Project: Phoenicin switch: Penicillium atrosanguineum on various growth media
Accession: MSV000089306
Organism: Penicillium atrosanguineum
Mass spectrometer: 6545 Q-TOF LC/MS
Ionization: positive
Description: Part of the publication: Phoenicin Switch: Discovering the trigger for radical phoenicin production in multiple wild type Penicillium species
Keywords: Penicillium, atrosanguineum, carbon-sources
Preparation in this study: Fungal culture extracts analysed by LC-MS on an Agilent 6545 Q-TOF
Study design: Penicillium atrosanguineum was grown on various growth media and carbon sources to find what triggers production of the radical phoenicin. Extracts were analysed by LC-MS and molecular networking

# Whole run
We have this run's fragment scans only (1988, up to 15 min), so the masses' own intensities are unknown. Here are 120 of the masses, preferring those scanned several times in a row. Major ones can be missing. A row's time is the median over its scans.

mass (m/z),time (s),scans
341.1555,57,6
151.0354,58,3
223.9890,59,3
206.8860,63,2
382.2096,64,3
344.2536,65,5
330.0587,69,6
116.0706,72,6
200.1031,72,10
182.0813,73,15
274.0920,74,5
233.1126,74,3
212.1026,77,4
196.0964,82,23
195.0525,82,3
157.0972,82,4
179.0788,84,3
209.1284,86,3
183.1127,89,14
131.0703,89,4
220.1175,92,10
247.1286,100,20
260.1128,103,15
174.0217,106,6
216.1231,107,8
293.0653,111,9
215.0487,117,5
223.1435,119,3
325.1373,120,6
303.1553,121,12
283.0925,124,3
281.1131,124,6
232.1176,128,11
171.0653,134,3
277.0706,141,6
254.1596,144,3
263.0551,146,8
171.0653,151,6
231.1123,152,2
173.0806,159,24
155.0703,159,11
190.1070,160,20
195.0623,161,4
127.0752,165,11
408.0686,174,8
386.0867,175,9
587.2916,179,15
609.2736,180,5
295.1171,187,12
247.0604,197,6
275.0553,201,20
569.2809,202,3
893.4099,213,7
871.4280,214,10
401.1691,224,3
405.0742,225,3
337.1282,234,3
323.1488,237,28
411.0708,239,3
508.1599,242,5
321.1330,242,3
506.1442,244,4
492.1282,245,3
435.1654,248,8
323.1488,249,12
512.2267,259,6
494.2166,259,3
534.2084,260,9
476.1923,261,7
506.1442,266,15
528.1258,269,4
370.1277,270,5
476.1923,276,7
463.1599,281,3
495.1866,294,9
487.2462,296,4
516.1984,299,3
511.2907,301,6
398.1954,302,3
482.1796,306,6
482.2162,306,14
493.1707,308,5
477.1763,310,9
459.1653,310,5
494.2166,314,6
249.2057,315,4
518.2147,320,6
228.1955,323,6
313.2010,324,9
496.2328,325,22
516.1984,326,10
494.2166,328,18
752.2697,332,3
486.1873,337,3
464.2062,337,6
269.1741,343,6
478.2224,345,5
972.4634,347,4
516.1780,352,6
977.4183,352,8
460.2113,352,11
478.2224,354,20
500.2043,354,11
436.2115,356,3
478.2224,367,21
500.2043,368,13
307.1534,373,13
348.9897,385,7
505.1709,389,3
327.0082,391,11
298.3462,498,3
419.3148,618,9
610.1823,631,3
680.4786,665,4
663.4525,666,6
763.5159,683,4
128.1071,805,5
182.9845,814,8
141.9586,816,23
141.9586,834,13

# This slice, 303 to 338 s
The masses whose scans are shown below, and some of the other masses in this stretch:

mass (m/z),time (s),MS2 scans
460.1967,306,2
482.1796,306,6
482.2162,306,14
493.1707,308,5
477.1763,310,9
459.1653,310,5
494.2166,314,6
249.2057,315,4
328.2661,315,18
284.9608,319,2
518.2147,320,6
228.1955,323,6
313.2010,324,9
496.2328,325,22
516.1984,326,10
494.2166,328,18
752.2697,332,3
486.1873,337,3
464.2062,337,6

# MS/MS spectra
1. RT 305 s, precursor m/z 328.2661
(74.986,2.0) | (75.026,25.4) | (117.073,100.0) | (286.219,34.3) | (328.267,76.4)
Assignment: Level 4: C19H37NOS | [M+H]+.
Annotated peaks:
  m/z 328.267 precursor
  m/z 286.219 C16H32NOS+ loss of C3H6
  m/z 117.073 C6H13S+
  m/z 75.026 C3H7S+

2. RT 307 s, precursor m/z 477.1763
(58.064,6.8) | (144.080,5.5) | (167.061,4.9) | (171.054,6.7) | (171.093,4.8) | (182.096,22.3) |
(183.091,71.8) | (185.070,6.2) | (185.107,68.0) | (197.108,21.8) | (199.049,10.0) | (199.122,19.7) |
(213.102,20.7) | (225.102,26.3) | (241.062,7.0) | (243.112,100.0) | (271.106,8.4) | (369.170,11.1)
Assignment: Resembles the [M+H]+ spectrum of Tryptoquivaline Q (CC1(C)NC2N(C1=O)c1ccccc1C2(O)CC(C(=O)O)n1cnc2ccccc2c1=O, m/z 435.1663); the precursor differs by +C2H2O. So [M+H]+ of C25H24N4O6. The link is tentative.
Annotated peaks:
  m/z 271.106 C15H15N2O3+
  m/z 243.112 C14H15N2O2+
  m/z 225.102 C14H13N2O+
  m/z 213.102 C13H13N2O+
  m/z 199.122 C13H15N2+
  m/z 197.108 C13H13N2+
  m/z 185.107 C12H13N2+
  m/z 185.070 C11H9N2O+
  m/z 183.091 C12H11N2+
  m/z 182.096 C13H12N+
  m/z 171.093 C11H11N2+
  m/z 144.080 C10H10N+

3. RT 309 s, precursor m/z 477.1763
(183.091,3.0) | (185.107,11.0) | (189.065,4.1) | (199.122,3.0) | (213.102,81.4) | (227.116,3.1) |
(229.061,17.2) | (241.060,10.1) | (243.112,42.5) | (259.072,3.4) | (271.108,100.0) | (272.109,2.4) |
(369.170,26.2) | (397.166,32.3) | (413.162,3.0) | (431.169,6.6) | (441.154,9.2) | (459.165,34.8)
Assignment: C25H25N4O6+; most likely C25H24N4O6 as [M+H]+. No structure assigned. Confidence 0.99. Likely class: Carboxylic acids and derivatives.
Ranked candidates for C25H24N4O6 [M+H]+:
  CC(=O)c1nc2ccccc2c(=O)n1C(CC1(O)c2ccccc2N2C(=O)C(C)(C)NC21)C(=O)O, p=0.23
  other, p=0.77
Annotated peaks:
  m/z 459.165 C25H23N4O5+ loss of H2O
  m/z 441.154 C25H21N4O4+ loss of 2 H2O
  m/z 431.169 C24H23N4O4+ loss of CH2O2
  m/z 271.108 C15H15N2O3+
  m/z 243.112 C14H15N2O2+
  m/z 241.060 C13H9N2O3+
  m/z 229.061 C12H9N2O3+
  m/z 213.102 C13H13N2O+
  m/z 189.065 C10H9N2O2+
  m/z 185.107 C12H13N2+

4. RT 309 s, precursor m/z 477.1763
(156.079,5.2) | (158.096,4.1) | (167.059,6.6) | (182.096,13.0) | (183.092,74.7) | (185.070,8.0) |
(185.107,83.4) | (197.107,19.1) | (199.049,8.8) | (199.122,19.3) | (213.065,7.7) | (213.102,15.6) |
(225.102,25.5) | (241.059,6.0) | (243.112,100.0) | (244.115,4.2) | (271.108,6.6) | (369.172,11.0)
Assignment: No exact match. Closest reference: Tryptoquivaline Q, CC1(C)NC2N(C1=O)c1ccccc1C2(O)CC(C(=O)O)n1cnc2ccccc2c1=O ([M+H]+ 435.1663), shifted by +42.0106 (+C2H2O). That gives C25H24N4O6 ([M+H]+). Treat the relationship as a lead only.
Annotated peaks:
  m/z 271.108 C15H15N2O3+
  m/z 243.112 C14H15N2O2+
  m/z 225.102 C14H13N2O+
  m/z 213.102 C13H13N2O+
  m/z 213.065 C12H9N2O2+
  m/z 199.122 C13H15N2+
  m/z 197.107 C13H13N2+
  m/z 185.107 C12H13N2+
  m/z 185.070 C11H9N2O+
  m/z 183.092 C12H11N2+
  m/z 182.096 C13H12N+
  m/z 158.096 C11H12N+
  m/z 156.079 C11H10N+

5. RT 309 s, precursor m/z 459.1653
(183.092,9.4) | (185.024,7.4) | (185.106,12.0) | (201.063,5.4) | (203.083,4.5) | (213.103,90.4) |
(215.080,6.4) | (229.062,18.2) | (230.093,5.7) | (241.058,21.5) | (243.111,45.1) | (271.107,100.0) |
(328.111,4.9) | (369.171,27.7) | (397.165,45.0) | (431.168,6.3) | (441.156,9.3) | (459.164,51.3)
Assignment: Composition C25H23N4O5+; not identified further. Confidence 0.99.
Ranked candidates:
  CC(=O)c1nc2ccccc2c(=O)n1C1CC2(OC1=O)c1ccccc1N1C(=O)C(C)(C)NC12 as [M+H]+, p=0.09
  CC(=O)c1nc2ccccc2c(=O)n1C(CC1(O)c2ccccc2N2C(=O)C(C)(C)NC21)C(=O)O as [M+H-H2O]+, p=0.04
  other, p=0.87
Annotated peaks:
  m/z 459.164 precursor
  m/z 441.156 C25H21N4O4+ loss of H2O
  m/z 397.165 C24H21N4O2+ loss of CH2O3
  m/z 369.171 C23H21N4O+ loss of C2H2O4
  m/z 271.107 C15H15N2O3+
  m/z 243.111 C14H15N2O2+
  m/z 241.058 C8H9N4O5+
  m/z 230.093 C12H12N3O2+
  m/z 229.062 C12H9N2O3+
  m/z 215.080 C12H11N2O2+
  m/z 213.103 C13H13N2O+
  m/z 185.106 C12H13N2+
  m/z 183.092 C12H11N2+

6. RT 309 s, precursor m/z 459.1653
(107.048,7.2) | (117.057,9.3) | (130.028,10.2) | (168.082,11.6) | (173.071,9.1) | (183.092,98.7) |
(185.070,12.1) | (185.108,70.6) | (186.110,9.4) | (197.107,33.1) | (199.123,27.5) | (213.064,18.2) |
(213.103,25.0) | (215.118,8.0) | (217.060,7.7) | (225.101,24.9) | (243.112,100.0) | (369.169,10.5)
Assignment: C25H23N4O5+; most likely C25H22N4O5 as [M+H]+. No structure assigned. Confidence 0.72.
Ranked candidates:
  CC(=O)c1nc2ccccc2c(=O)n1C1CC2(OC1=O)c1ccccc1N1C(=O)C(C)(C)NC12 as [M+H]+, p=0.18
  CC(=O)N1C2N(C(=O)C1(C)C)c1ccccc1C21CC(n2cnc3ccccc3c2=O)C(=O)O1 as [M+H]+ (in silico), p=0.05
  CC(=O)c1nc2ccccc2c(=O)n1C(CC1(O)c2ccccc2N2C(=O)C(C)(C)NC21)C(=O)O as [M+H-H2O]+, p=0.04
  other, p=0.73
Annotated peaks:
  m/z 369.169 C23H21N4O+ loss of C2H2O4
  m/z 243.112 C14H15N2O2+
  m/z 225.101 C14H13N2O+
  m/z 217.060 C11H9N2O3+
  m/z 215.118 C13H15N2O+
  m/z 213.103 C13H13N2O+
  m/z 213.064 C12H9N2O2+
  m/z 199.123 C13H15N2+
  m/z 197.107 C13H13N2+
  m/z 185.108 C12H13N2+
  m/z 185.070 C11H9N2O+
  m/z 183.092 C12H11N2+
  m/z 173.071 C10H9N2O+
  m/z 107.048 C7H7O+

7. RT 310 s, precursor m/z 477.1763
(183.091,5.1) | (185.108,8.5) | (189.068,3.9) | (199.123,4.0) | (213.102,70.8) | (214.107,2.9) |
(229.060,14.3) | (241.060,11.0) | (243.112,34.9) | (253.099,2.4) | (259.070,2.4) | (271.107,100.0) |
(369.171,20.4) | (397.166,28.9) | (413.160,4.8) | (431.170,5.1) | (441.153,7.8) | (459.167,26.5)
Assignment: C25H25N4O6+; most likely C25H24N4O6 as [M+H]+. No structure assigned. Confidence 0.99.
Ranked candidates for C25H24N4O6 [M+H]+:
  CC(=O)c1nc2ccccc2c(=O)n1C(CC1(O)c2ccccc2N2C(=O)C(C)(C)NC21)C(=O)O, p=0.23
  other, p=0.77
Annotated peaks:
  m/z 459.167 C25H23N4O5+ loss of H2O
  m/z 441.153 C25H21N4O4+ loss of 2 H2O
  m/z 431.170 C24H23N4O4+ loss of CH2O2
  m/z 413.160 C24H21N4O3+ loss of CH2O2 + H2O
  m/z 271.107 C15H15N2O3+
  m/z 243.112 C14H15N2O2+
  m/z 241.060 C13H9N2O3+
  m/z 229.060 C12H9N2O3+
  m/z 213.102 C13H13N2O+
  m/z 199.123 C13H15N2+
  m/z 185.108 C12H13N2+
  m/z 183.091 C12H11N2+

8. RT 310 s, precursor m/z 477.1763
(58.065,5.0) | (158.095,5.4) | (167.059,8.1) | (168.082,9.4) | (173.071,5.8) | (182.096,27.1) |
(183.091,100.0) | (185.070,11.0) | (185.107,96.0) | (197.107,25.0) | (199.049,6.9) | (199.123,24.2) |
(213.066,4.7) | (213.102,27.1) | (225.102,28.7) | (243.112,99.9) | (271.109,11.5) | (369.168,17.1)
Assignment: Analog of Tryptoquivaline Q (CC1(C)NC2N(C1=O)c1ccccc1C2(O)CC(C(=O)O)n1cnc2ccccc2c1=O); mass difference +42.0106, +C2H2O. So [M+H]+ of C25H24N4O6. The scaffold is a hypothesis.
Annotated peaks:
  m/z 271.109 C15H15N2O3+
  m/z 243.112 C14H15N2O2+
  m/z 225.102 C14H13N2O+
  m/z 213.102 C13H13N2O+
  m/z 213.066 C12H9N2O2+
  m/z 199.123 C13H15N2+
  m/z 197.107 C13H13N2+
  m/z 185.107 C12H13N2+
  m/z 185.070 C11H9N2O+
  m/z 183.091 C12H11N2+
  m/z 182.096 C13H12N+
  m/z 173.071 C10H9N2O+
  m/z 158.095 C11H12N+

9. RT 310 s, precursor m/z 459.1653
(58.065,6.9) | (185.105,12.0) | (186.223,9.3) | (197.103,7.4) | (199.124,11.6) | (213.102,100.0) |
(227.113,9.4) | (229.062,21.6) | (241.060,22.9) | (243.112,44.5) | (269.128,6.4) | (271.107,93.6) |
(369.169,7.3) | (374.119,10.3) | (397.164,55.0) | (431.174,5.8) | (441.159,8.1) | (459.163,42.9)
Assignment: Composition C25H23N4O5+; not identified further. Confidence 0.99. Likely class: Carboxylic acids and derivatives.
Ranked candidates:
  CC(=O)c1nc2ccccc2c(=O)n1C1CC2(OC1=O)c1ccccc1N1C(=O)C(C)(C)NC12 as [M+H]+, p=0.09
  CC(=O)c1nc2ccccc2c(=O)n1C(CC1(O)c2ccccc2N2C(=O)C(C)(C)NC21)C(=O)O as [M+H-H2O]+, p=0.04
  other, p=0.87
Annotated peaks:
  m/z 459.163 precursor
  m/z 397.164 C24H21N4O2+ loss of CH2O3
  m/z 369.169 C23H21N4O+ loss of C2H2O4
  m/z 271.107 C15H15N2O3+
  m/z 269.128 C16H17N2O2+
  m/z 243.112 C14H15N2O2+
  m/z 241.060 C13H9N2O3+
  m/z 229.062 C12H9N2O3+
  m/z 227.113 C9H15N4O3+
  m/z 213.102 C13H13N2O+
  m/z 197.103 C8H13N4O2+
  m/z 58.065 C3H8N+

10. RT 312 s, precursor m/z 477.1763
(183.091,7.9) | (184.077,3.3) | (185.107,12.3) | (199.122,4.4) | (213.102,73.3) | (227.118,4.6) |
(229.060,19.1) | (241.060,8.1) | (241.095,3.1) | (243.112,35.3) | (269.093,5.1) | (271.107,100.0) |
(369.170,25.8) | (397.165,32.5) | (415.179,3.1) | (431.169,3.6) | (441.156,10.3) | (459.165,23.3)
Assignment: C25H25N4O6+; most likely C25H24N4O6 as [M+H]+. No structure assigned. Confidence 0.98.
Ranked candidates for C25H24N4O6 [M+H]+:
  CC(=O)c1nc2ccccc2c(=O)n1C(CC1(O)c2ccccc2N2C(=O)C(C)(C)NC21)C(=O)O, p=0.23
  other, p=0.77
Annotated peaks:
  m/z 459.165 C25H23N4O5+ loss of H2O
  m/z 441.156 C25H21N4O4+ loss of 2 H2O
  m/z 271.107 C15H15N2O3+
  m/z 269.093 C15H13N2O3+
  m/z 243.112 C14H15N2O2+
  m/z 241.060 C13H9N2O3+
  m/z 229.060 C12H9N2O3+
  m/z 227.118 C14H15N2O+
  m/z 213.102 C13H13N2O+
  m/z 199.122 C13H15N2+
  m/z 185.107 C12H13N2+
  m/z 183.091 C12H11N2+

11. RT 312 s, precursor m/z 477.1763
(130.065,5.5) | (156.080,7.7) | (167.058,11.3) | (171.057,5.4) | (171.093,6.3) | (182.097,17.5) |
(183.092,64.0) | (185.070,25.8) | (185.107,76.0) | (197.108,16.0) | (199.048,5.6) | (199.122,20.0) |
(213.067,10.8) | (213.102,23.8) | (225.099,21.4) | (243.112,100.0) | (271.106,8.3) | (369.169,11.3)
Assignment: C25H25N4O6+; most likely C25H24N4O6 as [M+H]+. No structure assigned. Confidence 0.93.
Ranked candidates for C25H24N4O6 [M+H]+:
  CC(=O)c1nc2ccccc2c(=O)n1C(CC1(O)c2ccccc2N2C(=O)C(C)(C)NC21)C(=O)O, p=0.17
  other, p=0.83
Annotated peaks:
  m/z 271.106 C15H15N2O3+
  m/z 243.112 C14H15N2O2+
  m/z 213.102 C13H13N2O+
  m/z 213.067 C12H9N2O2+
  m/z 199.122 C13H15N2+
  m/z 197.108 C13H13N2+
  m/z 185.107 C12H13N2+
  m/z 185.070 C11H9N2O+
  m/z 183.092 C12H11N2+
  m/z 182.097 C13H12N+
  m/z 167.058 C8H9NO3+•
  m/z 156.080 C11H10N+
  m/z 130.065 C9H8N+

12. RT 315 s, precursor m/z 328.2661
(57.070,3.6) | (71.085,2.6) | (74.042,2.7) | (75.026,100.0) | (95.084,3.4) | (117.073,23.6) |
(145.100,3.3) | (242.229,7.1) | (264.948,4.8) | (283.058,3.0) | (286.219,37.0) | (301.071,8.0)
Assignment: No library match. Ranked ion formulas (unconfirmed): C19H38NOS+, score 0.31. Precursor loses C3H6 to 286.219.

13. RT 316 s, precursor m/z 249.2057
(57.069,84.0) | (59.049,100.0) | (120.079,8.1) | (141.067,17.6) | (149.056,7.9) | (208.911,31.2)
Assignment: C13H29O4+; most likely C13H28O4 as [M+H]+. No structure assigned. Confidence 0.93. Likely class: Organooxygen compounds. This scan alone may not settle the call.
Ranked candidates for C13H28O4 [M+H]+:
  Tri(propylene glycol) butyl ether, CCCCOCC(C)OCC(C)OCC(C)O, p=0.10
  2-[2-(2-butoxypropoxy)propoxy]propan-1-ol, CCCCOC(C)COC(C)COC(C)CO, p=0.03
  3-[3-(3-butoxypropoxy)propoxy]propan-1-ol, CCCCOCCCOCCCOCCCO, p=0.03
  other, p=0.84
Annotated peaks:
  m/z 59.049 C3H7O+
  m/z 57.069 C4H9+

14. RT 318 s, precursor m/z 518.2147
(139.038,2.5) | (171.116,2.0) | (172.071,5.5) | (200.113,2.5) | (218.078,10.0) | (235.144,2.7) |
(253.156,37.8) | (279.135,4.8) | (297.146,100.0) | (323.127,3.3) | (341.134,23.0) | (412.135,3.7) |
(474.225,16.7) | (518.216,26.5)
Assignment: Best ion formula, uncertain: C28H33NNaO7+. Confidence 0.62.
Annotated peaks:
  m/z 518.216 precursor
  m/z 474.225 C27H33NNaO5+ loss of CO2
  m/z 341.134 C18H22NaO5+
  m/z 297.146 C17H22NaO3+
  m/z 279.135 C17H20NaO2+
  m/z 253.156 C16H22NaO+
  m/z 218.078 C10H13NNaO3+

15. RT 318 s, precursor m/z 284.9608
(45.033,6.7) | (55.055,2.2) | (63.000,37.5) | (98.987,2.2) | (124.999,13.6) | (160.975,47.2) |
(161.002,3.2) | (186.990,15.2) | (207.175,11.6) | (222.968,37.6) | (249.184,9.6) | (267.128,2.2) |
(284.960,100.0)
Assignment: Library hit: Tris(2-chloroethyl) phosphate; C6H12Cl3O4P; [M+H]+; O=P(OCCCl)(OCCCl)OCCCl. Class: Organic acids and derivatives > Organic phosphoric acids and derivatives.

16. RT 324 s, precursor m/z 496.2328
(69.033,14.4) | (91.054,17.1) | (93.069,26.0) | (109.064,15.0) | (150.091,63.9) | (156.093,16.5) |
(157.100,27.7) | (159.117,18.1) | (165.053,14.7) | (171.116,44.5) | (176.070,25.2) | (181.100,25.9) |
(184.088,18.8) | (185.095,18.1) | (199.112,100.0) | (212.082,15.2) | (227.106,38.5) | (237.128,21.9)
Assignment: Composition C28H34NO7+; not identified further. Confidence 0.91.
Annotated peaks:
  m/z 237.128 C17H17O+
  m/z 227.106 C15H15O2+
  m/z 212.082 C14H12O2+•
  m/z 199.112 C14H15O+
  m/z 185.095 C13H13O+
  m/z 184.088 C13H12O+•
  m/z 181.100 C14H13+
  m/z 176.070 C10H10NO2+
  m/z 171.116 C13H15+
  m/z 159.117 C12H15+
  m/z 157.100 C12H13+
  m/z 156.093 C12H12+•
  m/z 150.091 C9H12NO+
  m/z 109.064 C7H9O+
  m/z 93.069 C7H9+
  m/z 91.054 C7H7+
  m/z 69.033 C4H5O+

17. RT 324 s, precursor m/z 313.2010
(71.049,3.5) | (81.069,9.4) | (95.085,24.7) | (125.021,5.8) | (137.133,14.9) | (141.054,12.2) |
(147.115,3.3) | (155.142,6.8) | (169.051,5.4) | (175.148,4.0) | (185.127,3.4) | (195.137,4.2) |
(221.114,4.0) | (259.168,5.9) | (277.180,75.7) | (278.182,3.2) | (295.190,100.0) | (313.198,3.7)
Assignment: C17H29O5+; most likely C17H28O5 as [M+H]+. No structure assigned. Confidence 0.96. Likely class: Fatty Acyls.
Ranked candidates for C17H28O5 [M+H]+:
  CCCCCCCC(O)CC(O)Cc1cc(O)c(C)c(=O)o1, p=0.18
  other, p=0.82
Annotated peaks:
  m/z 313.198 precursor
  m/z 295.190 C17H27O4+ loss of H2O
  m/z 277.180 C17H25O3+ loss of 2 H2O
  m/z 259.168 C17H23O2+ loss of 3 H2O
  m/z 195.137 C12H19O2+
  m/z 155.142 C10H19O+
  m/z 141.054 C7H9O3+
  m/z 137.133 C10H17+
  m/z 95.085 C7H11+
  m/z 81.069 C6H9+

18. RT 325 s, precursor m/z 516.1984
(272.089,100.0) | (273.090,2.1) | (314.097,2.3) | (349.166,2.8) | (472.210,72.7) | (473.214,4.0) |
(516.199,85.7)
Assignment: C28H31NNaO7+; most likely C28H31NO7 as [M+Na]+. No structure assigned. Confidence 0.86.
Annotated peaks:
  m/z 516.199 precursor
  m/z 472.210 C27H31NNaO5+ loss of CO2
  m/z 272.089 C13H15NNaO4+

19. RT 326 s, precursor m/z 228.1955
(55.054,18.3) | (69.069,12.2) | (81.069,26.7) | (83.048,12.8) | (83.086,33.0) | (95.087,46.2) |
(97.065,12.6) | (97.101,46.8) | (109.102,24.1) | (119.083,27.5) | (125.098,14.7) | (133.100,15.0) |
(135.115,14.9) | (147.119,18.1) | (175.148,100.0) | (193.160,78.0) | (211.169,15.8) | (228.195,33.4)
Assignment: C13H26NO2+; most likely C13H22O2 as [M+NH4]+. No structure assigned. Confidence 0.87.
Ranked candidates for C13H22O2 [M+NH4]+:
  1-oxacyclotetradec-7-en-2-one, O=C1CCCCC=CCCCCCCO1, p=0.07
  13-methyl-1-oxacyclotridec-10-en-2-one, CC1CC=CCCCCCCCC(=O)O1, p=0.04
  other, p=0.89
Annotated peaks:
  m/z 228.195 precursor
  m/z 211.169 C13H23O2+ loss of NH3
  m/z 175.148 C13H19+ loss of 2 H2O + NH3
  m/z 109.102 C8H13+
  m/z 97.101 C7H13+
  m/z 97.065 C6H9O+
  m/z 83.086 C6H11+
  m/z 83.048 C5H7O+
  m/z 81.069 C6H9+
  m/z 69.069 C5H9+
  m/z 55.054 C4H7+

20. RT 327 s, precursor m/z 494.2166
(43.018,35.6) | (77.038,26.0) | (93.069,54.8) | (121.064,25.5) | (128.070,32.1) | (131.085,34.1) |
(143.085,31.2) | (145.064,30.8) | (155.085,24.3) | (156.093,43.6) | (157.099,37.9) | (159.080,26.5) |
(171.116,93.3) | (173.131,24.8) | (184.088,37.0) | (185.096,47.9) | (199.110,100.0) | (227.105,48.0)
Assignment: Comes out with scan 18, and together they fit one molecule, C28H31NO7, as [M+Na]+ there and [M+H]+ here. That would make the ion C28H32NO7+.
Annotated peaks:
  m/z 227.105 C15H15O2+
  m/z 185.096 C13H13O+
  m/z 184.088 C13H12O+•
  m/z 173.131 C13H17+
  m/z 171.116 C13H15+
  m/z 159.080 C11H11O+
  m/z 156.093 C12H12+•
  m/z 155.085 C12H11+
  m/z 145.064 C10H9O+
  m/z 143.085 C11H11+
  m/z 131.085 C10H11+
  m/z 128.070 C6H10NO2+
  m/z 121.064 C8H9O+
  m/z 93.069 C7H9+
  m/z 77.038 C6H5+
  m/z 43.018 C2H3O+

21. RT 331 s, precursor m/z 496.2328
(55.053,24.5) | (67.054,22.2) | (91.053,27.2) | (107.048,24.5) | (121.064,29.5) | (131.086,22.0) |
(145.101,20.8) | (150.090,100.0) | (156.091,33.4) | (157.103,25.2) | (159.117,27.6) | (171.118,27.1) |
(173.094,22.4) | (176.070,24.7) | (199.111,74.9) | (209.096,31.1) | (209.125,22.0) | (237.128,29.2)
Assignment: Best ion formula, uncertain: C28H34NO7+. This scan alone may not settle the call. Confidence 0.74.
Annotated peaks:
  m/z 237.128 C17H17O+
  m/z 209.096 C15H13O+
  m/z 199.111 C14H15O+
  m/z 176.070 C10H10NO2+
  m/z 159.117 C12H15+
  m/z 150.090 C9H12NO+
  m/z 145.101 C11H13+
  m/z 131.086 C10H11+
  m/z 121.064 C8H9O+
  m/z 107.048 C7H7O+
  m/z 67.054 C5H7+

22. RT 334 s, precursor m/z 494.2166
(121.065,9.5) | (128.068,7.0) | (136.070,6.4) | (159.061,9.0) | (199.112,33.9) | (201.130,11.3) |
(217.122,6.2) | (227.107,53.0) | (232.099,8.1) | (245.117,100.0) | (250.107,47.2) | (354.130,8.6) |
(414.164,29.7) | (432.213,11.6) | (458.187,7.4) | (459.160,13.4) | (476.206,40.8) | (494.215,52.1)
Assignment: Comes out with scan 18, and together they fit one molecule, C28H31NO7, as [M+Na]+ there and [M+H]+ here. So this ion is probably C28H32NO7+.
Annotated peaks:
  m/z 494.215 precursor
  m/z 476.206 C28H30NO6+ loss of H2O
  m/z 250.107 C13H16NO4+
  m/z 245.117 C15H17O3+
  m/z 227.107 C15H15O2+
  m/z 217.122 C14H17O2+
  m/z 199.112 C14H15O+
  m/z 121.065 C8H9O+

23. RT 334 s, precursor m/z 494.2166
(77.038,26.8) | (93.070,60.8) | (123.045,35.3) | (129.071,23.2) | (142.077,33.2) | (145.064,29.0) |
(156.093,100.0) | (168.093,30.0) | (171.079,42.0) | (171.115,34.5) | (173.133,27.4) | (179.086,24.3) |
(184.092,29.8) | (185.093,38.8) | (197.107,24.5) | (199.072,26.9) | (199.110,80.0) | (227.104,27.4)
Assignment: Appears at about the same time as scan 18, and the two masses fit one molecule, C28H31NO7, as [M+Na]+ there and [M+H]+ here. The ion is then C28H32NO7+.
Annotated peaks:
  m/z 179.086 C14H11+
  m/z 173.133 C13H17+
  m/z 171.079 C12H11O+
  m/z 168.093 C13H12+•
  m/z 156.093 C12H12+•
  m/z 145.064 C10H9O+
  m/z 142.077 C11H10+•
  m/z 123.045 C7H7O2+
  m/z 93.070 C7H9+
  m/z 77.038 C6H5+

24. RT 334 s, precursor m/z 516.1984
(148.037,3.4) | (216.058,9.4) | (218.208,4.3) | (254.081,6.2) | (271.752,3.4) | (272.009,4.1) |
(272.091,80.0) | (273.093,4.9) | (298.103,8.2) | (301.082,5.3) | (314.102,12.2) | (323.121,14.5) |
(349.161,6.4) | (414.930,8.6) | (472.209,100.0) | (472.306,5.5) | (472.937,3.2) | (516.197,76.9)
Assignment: C28H31NNaO7+; most likely C28H31NO7 as [M+Na]+. No structure assigned. This scan alone may not settle the call. Confidence 0.80.
Annotated peaks:
  m/z 516.197 precursor
  m/z 472.209 C27H31NNaO5+ loss of CO2
  m/z 301.082 C18H14NaO3+
  m/z 298.103 C15H17NNaO4+
  m/z 272.091 C15H14NO4+
  m/z 254.081 C15H12NO3+

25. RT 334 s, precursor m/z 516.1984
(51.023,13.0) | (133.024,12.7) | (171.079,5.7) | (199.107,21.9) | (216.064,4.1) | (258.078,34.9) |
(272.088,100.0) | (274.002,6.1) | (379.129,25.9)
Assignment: C28H31NNaO7+; most likely C28H31NO7 as [M+Na]+. No structure assigned. This scan alone may not settle the call. Confidence 0.80.
Annotated peaks:
  m/z 379.129 C24H20NaO3+
  m/z 272.088 C13H15NNaO4+
  m/z 216.064 C10H11NNaO3+
  m/z 171.079 C10H12NaO+
  m/z 51.023 C4H3+

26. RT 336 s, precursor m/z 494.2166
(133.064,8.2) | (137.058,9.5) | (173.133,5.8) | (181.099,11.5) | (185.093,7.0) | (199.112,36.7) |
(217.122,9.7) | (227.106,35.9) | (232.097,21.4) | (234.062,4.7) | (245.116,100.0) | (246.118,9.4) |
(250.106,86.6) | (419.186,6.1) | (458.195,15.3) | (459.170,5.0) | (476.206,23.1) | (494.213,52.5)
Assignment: Appears at about the same time as scan 18, and together they fit one molecule, C28H31NO7, as [M+Na]+ there and [M+H]+ here. The ion is then C28H32NO7+.
Annotated peaks:
  m/z 494.213 precursor
  m/z 476.206 C28H30NO6+ loss of H2O
  m/z 458.195 C28H28NO5+ loss of 2 H2O
  m/z 419.186 C26H27O5+ loss of C2H5NO2
  m/z 250.106 C13H16NO4+
  m/z 245.116 C15H17O3+
  m/z 232.097 C13H14NO3+
  m/z 227.106 C15H15O2+
  m/z 217.122 C14H17O2+
  m/z 199.112 C14H15O+
  m/z 173.133 C13H17+
  m/z 137.058 C8H9O2+
  m/z 133.064 C9H9O+

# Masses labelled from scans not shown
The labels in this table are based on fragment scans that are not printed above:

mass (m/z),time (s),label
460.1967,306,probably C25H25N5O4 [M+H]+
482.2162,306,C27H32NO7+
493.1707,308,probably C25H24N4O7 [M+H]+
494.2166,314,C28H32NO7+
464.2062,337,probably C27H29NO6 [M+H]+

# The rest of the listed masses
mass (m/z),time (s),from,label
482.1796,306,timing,probably [M+Na]+ of the molecule that gives 460.1967 (C25H25N5O4)
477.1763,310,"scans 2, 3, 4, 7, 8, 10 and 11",probably C25H24N4O6 [M+H]+
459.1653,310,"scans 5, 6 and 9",probably C25H22N4O5 [M+H]+
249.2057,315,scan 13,probably C13H28O4 [M+H]+
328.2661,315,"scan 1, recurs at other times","probably C19H37NOS [M+H]+ (perhaps background, or a peak's tail)"
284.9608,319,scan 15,"putatively Tris(2-chloroethyl) phosphate, C6H12Cl3O4P [M+H]+, usually a lab contaminant"
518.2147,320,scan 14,tentatively C28H33NNaO7+
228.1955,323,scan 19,probably C13H22O2 [M+NH4]+
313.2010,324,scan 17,probably C17H28O5 [M+H]+
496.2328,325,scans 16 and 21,C28H34NO7+
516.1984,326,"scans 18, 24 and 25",probably C28H31NO7 [M+Na]+
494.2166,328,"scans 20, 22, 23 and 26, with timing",probably [M+H]+ of the molecule that gives 516.1984 (C28H31NO7)
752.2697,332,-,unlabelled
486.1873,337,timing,probably [M+Na]+ of the molecule that gives 464.2062 (C27H29NO6)

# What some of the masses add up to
- At 306 s, 2 masses probably come from one molecule, C25H25N5O4: 460.1967 [M+H]+ and 482.1796 [M+Na]+.
- At 326 s, 2 masses probably come from one molecule, C28H31NO7: 516.1984 [M+Na]+ and 494.2166 [M+H]+.
- At 337 s, 2 masses probably come from one molecule, C27H29NO6: 464.2062 [M+H]+ and 486.1873 [M+Na]+.